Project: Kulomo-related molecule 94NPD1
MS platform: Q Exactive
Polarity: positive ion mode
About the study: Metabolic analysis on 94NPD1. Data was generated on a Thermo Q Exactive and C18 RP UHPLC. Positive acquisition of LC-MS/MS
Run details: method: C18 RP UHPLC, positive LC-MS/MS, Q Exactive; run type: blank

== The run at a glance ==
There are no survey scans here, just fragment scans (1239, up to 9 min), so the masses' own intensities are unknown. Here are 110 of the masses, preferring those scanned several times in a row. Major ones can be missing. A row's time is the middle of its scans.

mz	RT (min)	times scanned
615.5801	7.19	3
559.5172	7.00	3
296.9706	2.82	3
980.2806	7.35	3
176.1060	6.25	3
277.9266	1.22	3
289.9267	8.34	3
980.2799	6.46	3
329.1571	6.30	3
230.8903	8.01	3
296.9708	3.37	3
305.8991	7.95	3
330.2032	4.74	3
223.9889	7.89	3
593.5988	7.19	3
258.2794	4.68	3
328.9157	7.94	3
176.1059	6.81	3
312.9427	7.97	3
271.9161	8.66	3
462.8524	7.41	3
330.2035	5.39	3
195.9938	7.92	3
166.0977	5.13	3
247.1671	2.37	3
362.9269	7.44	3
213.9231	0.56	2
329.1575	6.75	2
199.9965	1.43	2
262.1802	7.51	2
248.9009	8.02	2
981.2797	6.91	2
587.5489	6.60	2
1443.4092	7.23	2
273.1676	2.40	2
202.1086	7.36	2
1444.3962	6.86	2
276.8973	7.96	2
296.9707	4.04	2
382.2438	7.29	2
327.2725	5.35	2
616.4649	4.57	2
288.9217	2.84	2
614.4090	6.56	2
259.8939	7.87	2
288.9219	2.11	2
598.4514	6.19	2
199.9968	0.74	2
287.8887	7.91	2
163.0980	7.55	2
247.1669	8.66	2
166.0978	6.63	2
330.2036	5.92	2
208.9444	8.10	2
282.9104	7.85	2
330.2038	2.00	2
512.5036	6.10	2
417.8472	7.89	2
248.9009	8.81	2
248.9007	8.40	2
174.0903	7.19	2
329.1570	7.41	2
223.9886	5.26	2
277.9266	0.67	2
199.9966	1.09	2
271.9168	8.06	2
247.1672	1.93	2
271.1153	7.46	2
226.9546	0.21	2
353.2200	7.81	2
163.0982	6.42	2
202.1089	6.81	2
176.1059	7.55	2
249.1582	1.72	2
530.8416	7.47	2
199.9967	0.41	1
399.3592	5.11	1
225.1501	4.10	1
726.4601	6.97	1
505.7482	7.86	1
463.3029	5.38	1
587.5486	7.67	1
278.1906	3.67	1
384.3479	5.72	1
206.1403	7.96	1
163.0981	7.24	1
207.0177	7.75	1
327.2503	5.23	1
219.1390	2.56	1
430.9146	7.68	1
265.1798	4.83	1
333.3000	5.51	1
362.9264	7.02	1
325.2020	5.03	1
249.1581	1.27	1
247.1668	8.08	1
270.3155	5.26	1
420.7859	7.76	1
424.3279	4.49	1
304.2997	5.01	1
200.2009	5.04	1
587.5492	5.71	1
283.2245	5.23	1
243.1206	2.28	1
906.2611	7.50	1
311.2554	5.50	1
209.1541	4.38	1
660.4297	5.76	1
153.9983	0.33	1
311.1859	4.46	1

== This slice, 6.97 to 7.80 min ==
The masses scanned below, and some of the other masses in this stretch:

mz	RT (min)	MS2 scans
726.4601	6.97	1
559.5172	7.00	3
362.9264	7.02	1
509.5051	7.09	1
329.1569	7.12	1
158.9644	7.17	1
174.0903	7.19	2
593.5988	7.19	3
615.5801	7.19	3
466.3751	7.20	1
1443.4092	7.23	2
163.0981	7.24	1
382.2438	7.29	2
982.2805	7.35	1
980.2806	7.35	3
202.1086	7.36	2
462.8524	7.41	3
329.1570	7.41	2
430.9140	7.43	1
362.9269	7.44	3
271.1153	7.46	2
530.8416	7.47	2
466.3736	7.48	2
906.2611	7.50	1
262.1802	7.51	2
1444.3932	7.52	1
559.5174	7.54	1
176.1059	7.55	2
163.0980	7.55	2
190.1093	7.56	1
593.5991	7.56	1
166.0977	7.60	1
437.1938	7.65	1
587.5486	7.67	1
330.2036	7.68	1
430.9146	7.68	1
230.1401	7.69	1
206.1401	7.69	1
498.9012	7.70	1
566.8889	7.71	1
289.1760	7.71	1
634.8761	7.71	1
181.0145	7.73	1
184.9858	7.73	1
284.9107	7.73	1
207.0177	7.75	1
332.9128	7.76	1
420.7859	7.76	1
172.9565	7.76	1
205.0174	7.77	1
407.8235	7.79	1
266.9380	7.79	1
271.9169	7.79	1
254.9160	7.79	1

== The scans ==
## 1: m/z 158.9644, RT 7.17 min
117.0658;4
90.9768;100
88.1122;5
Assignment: Likely salt cluster ion. This scan alone may not settle the call. Estimated probability 0.68.

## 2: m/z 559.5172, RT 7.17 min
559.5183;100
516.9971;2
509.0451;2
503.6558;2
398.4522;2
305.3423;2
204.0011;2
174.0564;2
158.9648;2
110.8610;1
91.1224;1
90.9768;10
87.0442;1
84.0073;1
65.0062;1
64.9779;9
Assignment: Ion formula C34H68N2NaO2+; adduct and structure open. This ion alone may not settle the call.

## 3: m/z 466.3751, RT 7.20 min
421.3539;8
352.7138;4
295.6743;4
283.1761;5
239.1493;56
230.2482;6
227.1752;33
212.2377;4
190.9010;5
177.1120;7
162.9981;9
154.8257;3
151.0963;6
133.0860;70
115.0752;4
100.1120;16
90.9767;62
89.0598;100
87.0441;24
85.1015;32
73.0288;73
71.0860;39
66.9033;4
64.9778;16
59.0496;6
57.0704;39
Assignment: Ion C24H52NO7+, likely [M+NH4]+ of C24H48O7; structure open. Estimated probability 0.87. Class: Carboxylic acids and derivatives.
Peaks:
m/z 57.0704 C4H9+
m/z 59.0496 C3H7O+
m/z 71.0860 C5H11+
m/z 73.0288 C3H5O2+
m/z 85.1015 C6H13+
m/z 87.0441 C4H7O2+
m/z 151.0963 C6H15O4+
m/z 212.2377 C14H30N+
m/z 230.2482 C14H32NO+
m/z 239.1493 C10H23O6+
m/z 283.1761 C12H27O7+
m/z 421.3539 C23H49O6+ loss of CH3NO
Candidates for C24H48O7 [M+NH4]+, with the chance of each:
0.07 CCCCCCCCCCCCCC(=O)OCCOCCOCCOCCOCCO
0.07 CCCCCCCCCCCCCOCCOCCOCCOCCOCCOC=O (in silico)
0.04 CCCCCCCCCCCCOCCOCCOCCOCCOCCOC(C)=O
0.82 something else

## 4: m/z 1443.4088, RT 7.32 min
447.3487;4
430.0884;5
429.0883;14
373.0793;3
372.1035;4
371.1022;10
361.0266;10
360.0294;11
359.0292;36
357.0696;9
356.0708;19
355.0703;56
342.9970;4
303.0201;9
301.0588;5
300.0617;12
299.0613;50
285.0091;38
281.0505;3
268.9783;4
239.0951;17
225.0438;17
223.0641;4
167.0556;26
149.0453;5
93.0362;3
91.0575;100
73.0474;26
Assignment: Likely siloxane background ion. Estimated probability 0.95.

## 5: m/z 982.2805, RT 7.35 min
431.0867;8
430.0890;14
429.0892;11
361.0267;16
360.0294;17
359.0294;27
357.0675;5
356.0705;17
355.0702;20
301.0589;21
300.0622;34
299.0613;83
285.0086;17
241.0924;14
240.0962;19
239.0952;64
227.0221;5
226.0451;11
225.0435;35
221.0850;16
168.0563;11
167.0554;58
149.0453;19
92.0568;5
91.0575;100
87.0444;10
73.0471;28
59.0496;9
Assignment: Likely siloxane background ion. Estimated probability 0.95.

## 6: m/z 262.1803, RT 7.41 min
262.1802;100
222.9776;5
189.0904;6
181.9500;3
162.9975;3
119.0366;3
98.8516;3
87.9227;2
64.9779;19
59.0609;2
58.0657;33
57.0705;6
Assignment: Tentative composition C16H24NO2+. Estimated probability 0.61.
Peaks:
m/z 57.0705 C4H9+
m/z 58.0657 C3H8N+
m/z 189.0904 C12H13O2+ loss of C4H11N
m/z 262.1802 C16H24NO2+ (precursor)

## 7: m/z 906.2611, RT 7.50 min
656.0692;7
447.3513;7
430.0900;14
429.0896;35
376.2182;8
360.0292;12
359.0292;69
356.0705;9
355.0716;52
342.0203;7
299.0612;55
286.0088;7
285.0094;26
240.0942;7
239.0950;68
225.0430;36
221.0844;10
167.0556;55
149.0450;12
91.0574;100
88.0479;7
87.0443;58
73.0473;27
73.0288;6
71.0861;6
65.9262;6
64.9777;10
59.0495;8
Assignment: Likely siloxane background ion. Estimated probability 0.95.

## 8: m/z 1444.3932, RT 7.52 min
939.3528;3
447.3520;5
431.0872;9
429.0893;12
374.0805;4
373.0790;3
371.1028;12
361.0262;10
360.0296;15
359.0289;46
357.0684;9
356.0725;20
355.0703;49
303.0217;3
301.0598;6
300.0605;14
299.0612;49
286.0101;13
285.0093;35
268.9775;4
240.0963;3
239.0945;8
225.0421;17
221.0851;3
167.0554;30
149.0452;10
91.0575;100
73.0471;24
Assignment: Likely siloxane background ion. Estimated probability 0.95.

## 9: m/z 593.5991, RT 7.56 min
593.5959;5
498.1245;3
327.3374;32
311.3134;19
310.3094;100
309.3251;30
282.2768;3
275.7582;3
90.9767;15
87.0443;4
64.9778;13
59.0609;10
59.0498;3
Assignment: [M+H]+ of C38H76N2O2; probably CCCCCCCCCCCCCCCCCC(=O)NCCNC(=O)CCCCCCCCCCCCCCCCC or a near isomer. Estimated probability 0.74. Class: Fatty Acyls.
Peaks:
m/z 59.0609 C2H7N2+
m/z 309.3251 C20H41N2+
m/z 310.3094 C20H40NO+
m/z 327.3374 C20H43N2O+
m/z 593.5959 C38H77N2O2+ (precursor)

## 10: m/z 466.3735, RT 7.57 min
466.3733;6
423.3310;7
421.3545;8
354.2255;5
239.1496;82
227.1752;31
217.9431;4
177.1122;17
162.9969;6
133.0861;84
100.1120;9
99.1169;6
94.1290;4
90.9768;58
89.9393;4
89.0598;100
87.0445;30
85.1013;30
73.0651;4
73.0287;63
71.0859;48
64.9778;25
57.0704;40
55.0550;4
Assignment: Ion C24H52NO7+, likely [M+NH4]+ of C24H48O7; structure open. Estimated probability 0.87. Class: Carboxylic acids and derivatives.
Peaks:
m/z 57.0704 C4H9+
m/z 71.0859 C5H11+
m/z 73.0287 C3H5O2+
m/z 85.1013 C6H13+
m/z 87.0445 C4H7O2+
m/z 99.1169 C7H15+
m/z 239.1496 C10H23O6+
m/z 421.3545 C23H49O6+ loss of CH3NO
m/z 423.3310 C22H47O7+ loss of C2H5N
m/z 466.3733 C24H52NO7+ (precursor)
Candidates for C24H48O7 [M+NH4]+, with the chance of each:
0.07 CCCCCCCCCCCCCC(=O)OCCOCCOCCOCCOCCO
0.07 CCCCCCCCCCCCCOCCOCCOCCOCCOCCOC=O (in silico)
0.04 CCCCCCCCCCCCOCCOCCOCCOCCOCCOC(C)=O
0.82 something else

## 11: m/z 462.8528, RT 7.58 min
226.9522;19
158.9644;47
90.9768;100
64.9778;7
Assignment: Probably not a sample metabolite as such: salt cluster ion, C4H8O10Cl2Na6K+. Estimated probability 0.87.

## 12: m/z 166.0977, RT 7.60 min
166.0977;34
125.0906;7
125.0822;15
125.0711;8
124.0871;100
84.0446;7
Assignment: Ion C8H12N3O+, likely [M+H]+ of C8H11N3O; structure open. Estimated probability 0.89.
Peaks:
m/z 84.0446 C4H6NO+ loss of C4H6N2
m/z 124.0871 C6H10N3+ loss of C2H2O
m/z 125.0711 C6H9N2O+ loss of C2H3N
m/z 166.0977 C8H12N3O+ (precursor)
Candidates for C8H11N3O [M+H]+, with the chance of each:
0.09 N-(2,5-dimethylpyrimidin-4-yl)acetamide, CC(=O)Nc1nc(C)ncc1C (in silico)
0.04 CC(=O)Nc1cnc(C)nc1C (in silico)
0.04 CC(=O)Nc1nc(C)cnc1C (in silico)
0.83 something else

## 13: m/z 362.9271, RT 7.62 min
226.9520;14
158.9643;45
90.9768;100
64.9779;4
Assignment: Likely salt cluster ion. Estimated probability 0.94.

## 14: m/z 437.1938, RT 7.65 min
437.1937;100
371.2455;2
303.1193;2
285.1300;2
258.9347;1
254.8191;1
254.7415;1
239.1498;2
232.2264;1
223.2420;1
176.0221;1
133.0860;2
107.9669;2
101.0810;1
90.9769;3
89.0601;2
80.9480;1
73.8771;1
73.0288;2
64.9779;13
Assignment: Tentative composition C24H30NaO6+. This spectrum alone may not be enough to confirm it.

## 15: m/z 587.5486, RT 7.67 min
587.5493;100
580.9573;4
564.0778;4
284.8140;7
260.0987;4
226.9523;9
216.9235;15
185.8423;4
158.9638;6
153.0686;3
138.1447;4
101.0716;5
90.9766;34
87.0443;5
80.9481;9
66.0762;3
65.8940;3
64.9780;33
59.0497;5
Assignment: Likely inorganic or metal-containing ion. Estimated probability 0.80.

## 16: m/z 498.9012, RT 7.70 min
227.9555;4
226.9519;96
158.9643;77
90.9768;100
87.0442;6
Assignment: Likely salt cluster ion. Estimated probability 0.96.

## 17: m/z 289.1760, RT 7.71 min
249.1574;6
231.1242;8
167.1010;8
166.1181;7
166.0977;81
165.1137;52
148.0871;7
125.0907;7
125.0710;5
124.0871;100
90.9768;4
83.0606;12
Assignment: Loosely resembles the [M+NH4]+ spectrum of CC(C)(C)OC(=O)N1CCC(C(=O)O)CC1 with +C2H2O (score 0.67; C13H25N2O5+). Candidate ion formulas, none certain: C13H25N2O5+, score 0.35.

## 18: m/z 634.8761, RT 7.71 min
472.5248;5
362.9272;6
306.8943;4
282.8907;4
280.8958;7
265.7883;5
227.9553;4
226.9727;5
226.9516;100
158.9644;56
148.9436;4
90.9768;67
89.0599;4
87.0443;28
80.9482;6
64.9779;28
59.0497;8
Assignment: Likely salt cluster ion. Estimated probability 0.80.

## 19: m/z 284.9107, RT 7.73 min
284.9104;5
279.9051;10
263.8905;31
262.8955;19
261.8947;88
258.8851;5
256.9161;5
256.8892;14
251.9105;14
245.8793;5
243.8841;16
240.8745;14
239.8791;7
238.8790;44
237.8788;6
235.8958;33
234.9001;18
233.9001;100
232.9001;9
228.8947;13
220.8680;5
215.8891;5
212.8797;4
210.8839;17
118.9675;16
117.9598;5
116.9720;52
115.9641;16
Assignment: Likely inorganic or metal-containing ion. Estimated probability 0.80.

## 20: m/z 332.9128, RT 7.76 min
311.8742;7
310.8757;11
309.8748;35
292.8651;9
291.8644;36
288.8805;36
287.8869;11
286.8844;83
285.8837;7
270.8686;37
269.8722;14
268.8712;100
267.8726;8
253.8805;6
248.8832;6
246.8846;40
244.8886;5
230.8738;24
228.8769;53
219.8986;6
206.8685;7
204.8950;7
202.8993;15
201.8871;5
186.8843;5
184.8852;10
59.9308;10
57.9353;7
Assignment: Likely inorganic or metal-containing ion. Estimated probability 0.80.

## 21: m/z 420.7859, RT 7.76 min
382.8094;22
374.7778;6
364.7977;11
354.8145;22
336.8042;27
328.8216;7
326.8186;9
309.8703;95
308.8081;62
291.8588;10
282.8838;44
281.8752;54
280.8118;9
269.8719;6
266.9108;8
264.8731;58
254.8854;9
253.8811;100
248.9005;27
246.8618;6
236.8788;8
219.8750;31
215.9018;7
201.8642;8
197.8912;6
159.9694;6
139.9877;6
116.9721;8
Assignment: Likely inorganic or metal-containing ion. Estimated probability 0.80.

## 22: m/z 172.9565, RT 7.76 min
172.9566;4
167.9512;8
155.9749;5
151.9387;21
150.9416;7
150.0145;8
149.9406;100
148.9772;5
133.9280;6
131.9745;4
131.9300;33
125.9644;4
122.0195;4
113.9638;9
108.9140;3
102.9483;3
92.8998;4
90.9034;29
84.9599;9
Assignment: Likely inorganic or metal-containing ion. Estimated probability 0.80.

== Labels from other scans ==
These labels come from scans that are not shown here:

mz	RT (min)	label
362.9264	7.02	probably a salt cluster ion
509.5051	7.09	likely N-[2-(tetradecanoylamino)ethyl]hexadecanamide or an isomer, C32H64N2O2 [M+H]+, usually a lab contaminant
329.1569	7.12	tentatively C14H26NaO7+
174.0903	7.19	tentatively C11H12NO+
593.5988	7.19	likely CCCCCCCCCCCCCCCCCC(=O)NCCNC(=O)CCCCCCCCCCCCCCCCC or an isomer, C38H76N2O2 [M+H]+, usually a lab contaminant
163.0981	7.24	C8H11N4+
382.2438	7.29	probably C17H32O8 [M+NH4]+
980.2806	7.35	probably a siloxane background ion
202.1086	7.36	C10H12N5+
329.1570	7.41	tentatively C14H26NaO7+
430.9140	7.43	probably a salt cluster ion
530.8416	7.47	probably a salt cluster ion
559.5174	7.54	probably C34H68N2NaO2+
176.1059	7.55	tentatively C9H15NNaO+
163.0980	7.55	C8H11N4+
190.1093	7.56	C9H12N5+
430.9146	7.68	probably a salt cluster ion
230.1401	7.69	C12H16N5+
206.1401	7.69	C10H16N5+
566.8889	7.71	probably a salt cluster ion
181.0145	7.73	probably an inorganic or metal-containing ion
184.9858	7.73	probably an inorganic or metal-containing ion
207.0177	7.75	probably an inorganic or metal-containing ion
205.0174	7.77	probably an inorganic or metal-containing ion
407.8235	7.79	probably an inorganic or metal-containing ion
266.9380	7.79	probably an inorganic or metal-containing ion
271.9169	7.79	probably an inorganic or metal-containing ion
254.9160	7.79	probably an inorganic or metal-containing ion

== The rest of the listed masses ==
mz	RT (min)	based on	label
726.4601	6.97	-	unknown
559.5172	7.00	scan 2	probably C34H68N2NaO2+
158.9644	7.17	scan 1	probably a salt cluster ion
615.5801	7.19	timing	probably [M+Na]+ of the molecule that gives 593.5988 (C38H76N2O2), usually a lab contaminant
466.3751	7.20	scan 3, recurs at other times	probably C24H48O7 [M+NH4]+ (perhaps background, or a peak's tail)
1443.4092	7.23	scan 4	probably a siloxane background ion
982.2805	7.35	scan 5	probably a siloxane background ion
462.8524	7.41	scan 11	probably a salt cluster ion
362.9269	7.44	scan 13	probably a salt cluster ion
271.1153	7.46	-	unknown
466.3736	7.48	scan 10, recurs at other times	probably C24H48O7 [M+NH4]+ (perhaps background, or a peak's tail)
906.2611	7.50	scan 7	probably a siloxane background ion
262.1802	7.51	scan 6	tentatively C16H24NO2+
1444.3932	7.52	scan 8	probably a siloxane background ion
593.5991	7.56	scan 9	likely CCCCCCCCCCCCCCCCCC(=O)NCCNC(=O)CCCCCCCCCCCCCCCCC or an isomer, C38H76N2O2 [M+H]+, usually a lab contaminant
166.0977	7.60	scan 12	probably C8H11N3O [M+H]+
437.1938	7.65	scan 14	tentatively C24H30NaO6+
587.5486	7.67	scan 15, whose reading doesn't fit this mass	unknown
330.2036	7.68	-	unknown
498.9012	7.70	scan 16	probably a salt cluster ion
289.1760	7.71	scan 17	unknown
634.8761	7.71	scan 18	probably a salt cluster ion
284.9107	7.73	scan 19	probably an inorganic or metal-containing ion
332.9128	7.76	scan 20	probably an inorganic or metal-containing ion
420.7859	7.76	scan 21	probably an inorganic or metal-containing ion
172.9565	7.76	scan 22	probably an inorganic or metal-containing ion

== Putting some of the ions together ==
- At 7.19 min, 2 masses probably come from one molecule, likely CCCCCCCCCCCCCCCCCC(=O)NCCNC(=O)CCCCCCCCCCCCCCCCC or an isomer (C38H76N2O2), usually a lab contaminant: 593.5988 [M+H]+ and 615.5801 [M+Na]+.